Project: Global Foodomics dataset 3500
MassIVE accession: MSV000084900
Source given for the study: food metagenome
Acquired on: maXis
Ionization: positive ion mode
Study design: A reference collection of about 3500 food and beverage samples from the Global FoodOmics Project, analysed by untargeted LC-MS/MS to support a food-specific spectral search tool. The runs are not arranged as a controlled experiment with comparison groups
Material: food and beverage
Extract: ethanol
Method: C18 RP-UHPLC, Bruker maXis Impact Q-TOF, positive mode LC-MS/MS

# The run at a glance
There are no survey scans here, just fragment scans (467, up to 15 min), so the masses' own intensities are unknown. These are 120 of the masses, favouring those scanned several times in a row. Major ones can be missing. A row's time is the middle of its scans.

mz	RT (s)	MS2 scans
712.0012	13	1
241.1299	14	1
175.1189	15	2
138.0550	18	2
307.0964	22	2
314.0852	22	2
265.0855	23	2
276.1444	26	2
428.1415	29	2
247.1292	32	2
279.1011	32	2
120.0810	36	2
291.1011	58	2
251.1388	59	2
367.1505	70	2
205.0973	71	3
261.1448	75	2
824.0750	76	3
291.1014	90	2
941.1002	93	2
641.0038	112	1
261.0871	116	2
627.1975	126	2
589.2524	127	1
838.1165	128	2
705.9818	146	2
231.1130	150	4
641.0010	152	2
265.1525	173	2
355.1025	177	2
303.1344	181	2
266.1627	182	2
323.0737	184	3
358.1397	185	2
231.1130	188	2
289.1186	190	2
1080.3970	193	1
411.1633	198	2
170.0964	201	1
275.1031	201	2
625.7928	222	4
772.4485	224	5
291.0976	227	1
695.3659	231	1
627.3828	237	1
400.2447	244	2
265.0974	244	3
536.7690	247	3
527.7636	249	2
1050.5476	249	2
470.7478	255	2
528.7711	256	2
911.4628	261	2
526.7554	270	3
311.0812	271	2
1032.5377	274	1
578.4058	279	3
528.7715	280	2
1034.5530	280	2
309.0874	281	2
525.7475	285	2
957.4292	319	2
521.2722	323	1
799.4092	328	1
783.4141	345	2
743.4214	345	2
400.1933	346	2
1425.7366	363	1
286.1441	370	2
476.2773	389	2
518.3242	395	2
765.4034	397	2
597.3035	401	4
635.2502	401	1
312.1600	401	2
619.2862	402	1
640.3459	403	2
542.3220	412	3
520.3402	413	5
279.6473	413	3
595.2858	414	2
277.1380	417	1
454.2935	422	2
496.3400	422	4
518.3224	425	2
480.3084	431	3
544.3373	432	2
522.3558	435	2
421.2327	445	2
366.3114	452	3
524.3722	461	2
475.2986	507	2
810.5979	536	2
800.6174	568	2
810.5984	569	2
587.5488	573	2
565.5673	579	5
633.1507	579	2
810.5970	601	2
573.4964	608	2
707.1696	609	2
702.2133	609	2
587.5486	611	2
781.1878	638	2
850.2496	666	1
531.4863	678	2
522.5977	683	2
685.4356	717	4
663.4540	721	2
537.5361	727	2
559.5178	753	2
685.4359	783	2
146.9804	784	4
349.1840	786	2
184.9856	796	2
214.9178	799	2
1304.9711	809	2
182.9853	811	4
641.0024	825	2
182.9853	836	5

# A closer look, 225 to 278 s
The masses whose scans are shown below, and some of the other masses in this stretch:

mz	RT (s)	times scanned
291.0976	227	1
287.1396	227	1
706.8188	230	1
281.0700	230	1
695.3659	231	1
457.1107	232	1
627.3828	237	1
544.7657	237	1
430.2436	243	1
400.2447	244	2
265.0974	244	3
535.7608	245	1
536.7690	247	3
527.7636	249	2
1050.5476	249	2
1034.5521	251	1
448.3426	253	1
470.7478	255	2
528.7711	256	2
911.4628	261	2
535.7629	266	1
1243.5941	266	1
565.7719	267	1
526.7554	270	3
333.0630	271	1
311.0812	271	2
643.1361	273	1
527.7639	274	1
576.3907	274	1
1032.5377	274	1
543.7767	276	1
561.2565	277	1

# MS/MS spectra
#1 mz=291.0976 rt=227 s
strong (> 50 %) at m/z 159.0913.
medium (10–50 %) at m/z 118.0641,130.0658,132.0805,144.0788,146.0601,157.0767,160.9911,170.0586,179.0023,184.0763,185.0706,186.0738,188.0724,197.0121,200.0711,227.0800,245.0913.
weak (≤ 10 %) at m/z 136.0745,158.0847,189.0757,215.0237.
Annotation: Tentatively Malonyltryptophan, O=C(O)CC(=O)NC(Cc1c[nH]c2ccccc12)C(=O)O (C14H14N2O5, [M+H]+). (p = 0.62). Likely class: Carboxylic acids and derivatives.
Ranked candidates for C14H14N2O5 [M+H]+: Malonyltryptophan, O=C(O)CC(=O)NC(Cc1c[nH]c2ccccc12)C(=O)O (62%); something else (38%)
Annotated peaks: m/z 130.0658 C9H8N+; m/z 132.0805 C9H10N+; m/z 146.0601 C9H8NO+; m/z 157.0767 C10H9N2+; m/z 159.0913 C10H11N2+; m/z 184.0763 C12H10NO+; m/z 185.0706 C11H9N2O+; m/z 200.0711 C12H10NO2+ (loss of C2H5NO3); m/z 227.0800 C10H13NO5+•; m/z 245.0913 C13H13N2O3+ (loss of CH2O2)

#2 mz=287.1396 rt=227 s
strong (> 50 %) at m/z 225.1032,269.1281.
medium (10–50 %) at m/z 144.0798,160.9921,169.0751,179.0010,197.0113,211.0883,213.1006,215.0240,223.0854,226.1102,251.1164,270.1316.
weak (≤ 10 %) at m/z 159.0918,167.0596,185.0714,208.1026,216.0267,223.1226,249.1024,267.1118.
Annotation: Best ion formula, uncertain: C19H20NaO+. May be an in-source fragment. Some main peaks are unassigned, so the spectrum may be mixed.

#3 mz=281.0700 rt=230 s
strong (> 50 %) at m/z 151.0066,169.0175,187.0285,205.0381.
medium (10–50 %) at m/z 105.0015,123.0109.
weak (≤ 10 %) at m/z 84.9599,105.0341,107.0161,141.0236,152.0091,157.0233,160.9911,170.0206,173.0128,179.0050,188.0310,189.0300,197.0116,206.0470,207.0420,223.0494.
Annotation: Reads as calcium adduct ion (CaC12H17O5+). (p = 0.72)

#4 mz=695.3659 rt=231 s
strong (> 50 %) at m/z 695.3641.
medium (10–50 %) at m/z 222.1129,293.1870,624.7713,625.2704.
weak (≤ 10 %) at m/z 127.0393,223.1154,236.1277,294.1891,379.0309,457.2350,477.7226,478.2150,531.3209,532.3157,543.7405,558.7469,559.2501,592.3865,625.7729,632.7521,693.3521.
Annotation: Likely formula C37H50N4O9 ([M+H]+, ion C37H51N4O9+). (p = 0.91). Likely class: Phenols. A better scan would help confirm this.
Ranked candidates for C37H50N4O9 [M+H]+: NCCCN(CCCCN(CCCNC(=O)CCc1ccc(O)c(O)c1)C(=O)CCc1ccc(O)c(O)c1)C(=O)CCc1ccc(O)c(O)c1 (17%); O=C(CCc1ccc(O)c(O)c1)NCCCNCCCCN(CCCNC(=O)CCc1ccc(O)c(O)c1)C(=O)CCc1ccc(O)c(O)c1 (in silico) (17%); something else (66%)
Annotated peaks: m/z 127.0393 C6H7O3+; m/z 222.1129 C12H16NO3+; m/z 236.1277 C13H18NO3+; m/z 293.1870 C16H25N2O3+; m/z 457.2350 C25H33N2O6+; m/z 531.3209 C33H43N2O4+; m/z 532.3157 C32H42N3O4+; m/z 695.3641 precursor

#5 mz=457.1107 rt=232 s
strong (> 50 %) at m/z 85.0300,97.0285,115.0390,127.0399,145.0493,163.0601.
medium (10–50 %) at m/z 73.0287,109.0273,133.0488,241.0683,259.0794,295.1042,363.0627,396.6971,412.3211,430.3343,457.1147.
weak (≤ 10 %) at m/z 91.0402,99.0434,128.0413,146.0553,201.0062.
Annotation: Small ions: 115.0390 C5H7O3+, 97.0285 C5H5O2+, 73.0287 C3H5O2+.

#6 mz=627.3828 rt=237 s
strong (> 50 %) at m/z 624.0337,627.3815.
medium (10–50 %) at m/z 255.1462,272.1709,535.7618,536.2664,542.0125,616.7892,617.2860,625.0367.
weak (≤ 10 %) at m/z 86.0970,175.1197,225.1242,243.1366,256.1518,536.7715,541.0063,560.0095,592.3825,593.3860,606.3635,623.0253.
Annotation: Best ion formula, uncertain: C28H51N8O8+. A better scan would help confirm this. Some main peaks are unassigned, so the spectrum may be mixed.

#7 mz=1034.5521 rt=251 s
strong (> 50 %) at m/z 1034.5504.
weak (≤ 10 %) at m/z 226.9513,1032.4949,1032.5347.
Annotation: Best ion formula, uncertain: C50H84NO21+. A better scan would help confirm this.

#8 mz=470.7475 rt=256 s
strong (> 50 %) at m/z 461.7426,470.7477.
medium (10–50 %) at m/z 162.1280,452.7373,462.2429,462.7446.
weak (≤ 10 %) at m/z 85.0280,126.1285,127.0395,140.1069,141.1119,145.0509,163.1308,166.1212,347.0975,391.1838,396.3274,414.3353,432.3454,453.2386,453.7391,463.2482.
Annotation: Neutral losses: H2O to 452.7373. Small ions: 162.1280 C11H16N+, 140.1069 C8H14NO+.

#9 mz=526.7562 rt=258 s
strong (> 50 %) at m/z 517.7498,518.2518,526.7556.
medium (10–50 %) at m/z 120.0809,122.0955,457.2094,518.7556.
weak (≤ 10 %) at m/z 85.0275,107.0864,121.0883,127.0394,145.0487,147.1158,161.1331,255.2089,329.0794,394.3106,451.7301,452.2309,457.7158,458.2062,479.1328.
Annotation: Small ions: 161.1331 C12H17+, 127.0394 C6H7O3+, 120.0809 C8H10N+. Possible markers: 120.0809 (phenylalanine immonium).

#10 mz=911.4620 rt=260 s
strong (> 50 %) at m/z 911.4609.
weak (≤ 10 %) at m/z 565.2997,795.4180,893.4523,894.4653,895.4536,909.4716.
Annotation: Best ion formula, uncertain: C44H72NaO18+. (p = 0.66).
Annotated peaks: m/z 795.4180 C41H63O15+; m/z 893.4523 C44H70NaO17+ (loss of H2O); m/z 911.4609 precursor

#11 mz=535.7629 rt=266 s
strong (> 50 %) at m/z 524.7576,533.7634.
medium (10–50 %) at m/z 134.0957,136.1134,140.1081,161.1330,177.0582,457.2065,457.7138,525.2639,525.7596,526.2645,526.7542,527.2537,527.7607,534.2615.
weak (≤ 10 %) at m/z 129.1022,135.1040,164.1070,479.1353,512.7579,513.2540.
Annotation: Small ions: 164.1070 C10H14NO+, 161.1330 C12H17+, 129.1022 C6H13N2O+.

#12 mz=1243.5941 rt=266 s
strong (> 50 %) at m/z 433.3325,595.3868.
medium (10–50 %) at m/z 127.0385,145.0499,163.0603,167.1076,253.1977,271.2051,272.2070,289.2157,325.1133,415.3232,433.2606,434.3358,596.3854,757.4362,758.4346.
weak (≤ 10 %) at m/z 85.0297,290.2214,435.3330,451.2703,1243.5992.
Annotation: Tentatively CC1CCC2(OC1)OC1CC3C4CCC5CC(OC6OC(CO)C(O)C(OC7OC(CO)C(OC8OC(CO)C(O)C(OC9OC(CO)C(O)C(O)C9O)C8OC8OC(CO)C(O)C(O)C8O)C(O)C7O)C6O)C(O)CC5(C)C4CCC3(C)C1C2C or a related isomer (C57H94O29, [M+H]+). (p = 0.52).
Annotated peaks: m/z 127.0385 C6H7O3+; m/z 145.0499 C6H9O4+; m/z 163.0603 C6H11O5+; m/z 167.1076 C10H15O2+; m/z 271.2051 C19H27O+; m/z 289.2157 C19H29O2+; m/z 325.1133 C12H21O10+; m/z 433.3325 C27H45O4+; m/z 435.3330 C23H47O7+; m/z 451.2703 C25H39O7+; m/z 757.4362 C39H65O14+; m/z 1243.5992 precursor

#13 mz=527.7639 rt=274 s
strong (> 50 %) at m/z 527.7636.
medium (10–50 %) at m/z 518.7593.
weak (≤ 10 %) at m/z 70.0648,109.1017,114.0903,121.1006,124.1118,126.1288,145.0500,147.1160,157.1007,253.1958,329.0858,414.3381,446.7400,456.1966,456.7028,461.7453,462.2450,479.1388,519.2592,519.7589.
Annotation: Small ions: 145.0500 C6H9O4+, 124.1118 C8H14N+, 109.1017 C8H13+, 70.0648 C4H8N+.

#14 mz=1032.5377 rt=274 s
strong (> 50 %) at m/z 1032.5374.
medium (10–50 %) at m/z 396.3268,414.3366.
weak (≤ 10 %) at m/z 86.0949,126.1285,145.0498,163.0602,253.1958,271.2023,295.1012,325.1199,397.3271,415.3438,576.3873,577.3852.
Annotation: Likely formula C50H81NO21 ([M+H]+, ion C50H82NO21+). (p = 0.90). Likely class: Steroids and steroid derivatives.
Ranked candidates for C50H81NO21 [M+H]+: Dehydrotomatine, CC1CCC2(NC1)OC1CC3C4CC=C5CC(OC6OC(CO)C(OC7OC(CO)C(O)C(OC8OCC(O)C(O)C8O)C7OC7OC(CO)C(O)C(O)C7O)C(O)C6O)CCC5(C)C4CCC3(C)C1C2C (29%); CC1CCC2(C)C(=NC1)OC1CC3C4CCC5CC(OC6OC(CO)C(OC7OC(CO)C(O)C(OC8OCC(O)C(O)C8O)C7OC7OC(CO)C(O)C(O)C7O)C(O)C6O)CCC5(C)C4CCC3(C)C12 (9%); CC1CC(O)C2C(C)C3C(CC4C5CC=C6CC(OC7OC(CO)C(OC8OC(CO)C(O)C(OC9OCC(O)C(O)C9O)C8OC8OC(CO)C(O)C(O)C8O)C(O)C7O)CCC6(C)C5CCC43C)N2C1 (6%); something else (56%)
Annotated peaks: m/z 126.1285 C8H16N+; m/z 145.0498 C6H9O4+; m/z 163.0602 C6H11O5+; m/z 253.1958 C19H25+; m/z 396.3268 C27H42NO+; m/z 414.3366 C27H44NO2+; m/z 415.3438 C24H47O5+; m/z 1032.5374 precursor

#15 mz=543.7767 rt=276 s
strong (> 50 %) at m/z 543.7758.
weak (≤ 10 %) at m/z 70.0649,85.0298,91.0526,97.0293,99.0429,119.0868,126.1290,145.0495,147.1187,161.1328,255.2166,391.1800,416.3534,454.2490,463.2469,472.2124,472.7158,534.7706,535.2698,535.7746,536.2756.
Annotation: Small ions: 161.1328 C12H17+, 70.0649 C4H8N+. Possible markers: 70.0649 (proline immonium).

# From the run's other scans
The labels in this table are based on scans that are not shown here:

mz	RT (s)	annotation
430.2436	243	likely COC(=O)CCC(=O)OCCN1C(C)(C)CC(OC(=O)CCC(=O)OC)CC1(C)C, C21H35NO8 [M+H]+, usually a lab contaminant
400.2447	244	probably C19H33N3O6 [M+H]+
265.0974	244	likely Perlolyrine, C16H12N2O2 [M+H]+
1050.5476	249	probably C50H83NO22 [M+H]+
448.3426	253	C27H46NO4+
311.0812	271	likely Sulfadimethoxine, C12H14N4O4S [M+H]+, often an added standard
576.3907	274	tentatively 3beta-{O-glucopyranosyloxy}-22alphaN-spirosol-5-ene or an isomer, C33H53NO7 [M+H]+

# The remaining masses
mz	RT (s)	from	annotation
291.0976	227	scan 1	tentatively Malonyltryptophan, C14H14N2O5 [M+H]+
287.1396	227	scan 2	tentatively C19H20NaO+ (the spectrum may be mixed)
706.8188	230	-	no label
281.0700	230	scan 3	probably a calcium adduct ion
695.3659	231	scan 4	probably C37H50N4O9 [M+H]+
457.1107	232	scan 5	no label
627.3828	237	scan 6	tentatively C28H51N8O8+ (the spectrum may be mixed)
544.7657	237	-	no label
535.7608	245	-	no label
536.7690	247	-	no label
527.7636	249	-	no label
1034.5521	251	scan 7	tentatively C50H84NO21+
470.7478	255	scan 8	no label
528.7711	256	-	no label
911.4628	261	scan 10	tentatively C44H72NaO18+
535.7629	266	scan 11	no label
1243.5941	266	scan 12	tentatively CC1CCC2(OC1)OC1CC3C4CCC5CC(OC6OC(CO)C(O)C(OC7OC(CO)C(OC8OC(CO)C(O)C(OC9OC(CO)C(O)C(O)C9O)C8OC8OC(CO)C(O)C(O)C8O)C(O)C7O)C6O)C(O)CC5(C)C4CCC3(C)C1C2C or an isomer, C57H94O29 [M+H]+
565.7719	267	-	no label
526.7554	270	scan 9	no label
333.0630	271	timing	probably [M+Na]+ of the molecule that gives 311.0812 (likely Sulfadimethoxine), often an added standard
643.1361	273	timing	probably [2M+Na]+ of the molecule that gives 311.0812 (likely Sulfadimethoxine), often an added standard
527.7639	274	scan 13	no label
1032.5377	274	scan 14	probably C50H81NO21 [M+H]+
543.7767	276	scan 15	no label
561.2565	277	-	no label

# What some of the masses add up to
- At 271 s, 3 masses probably come from one molecule, likely Sulfadimethoxine (C12H14N4O4S), often an added standard: 311.0812 [M+H]+, 333.0630 [M+Na]+ and 643.1361 [2M+Na]+.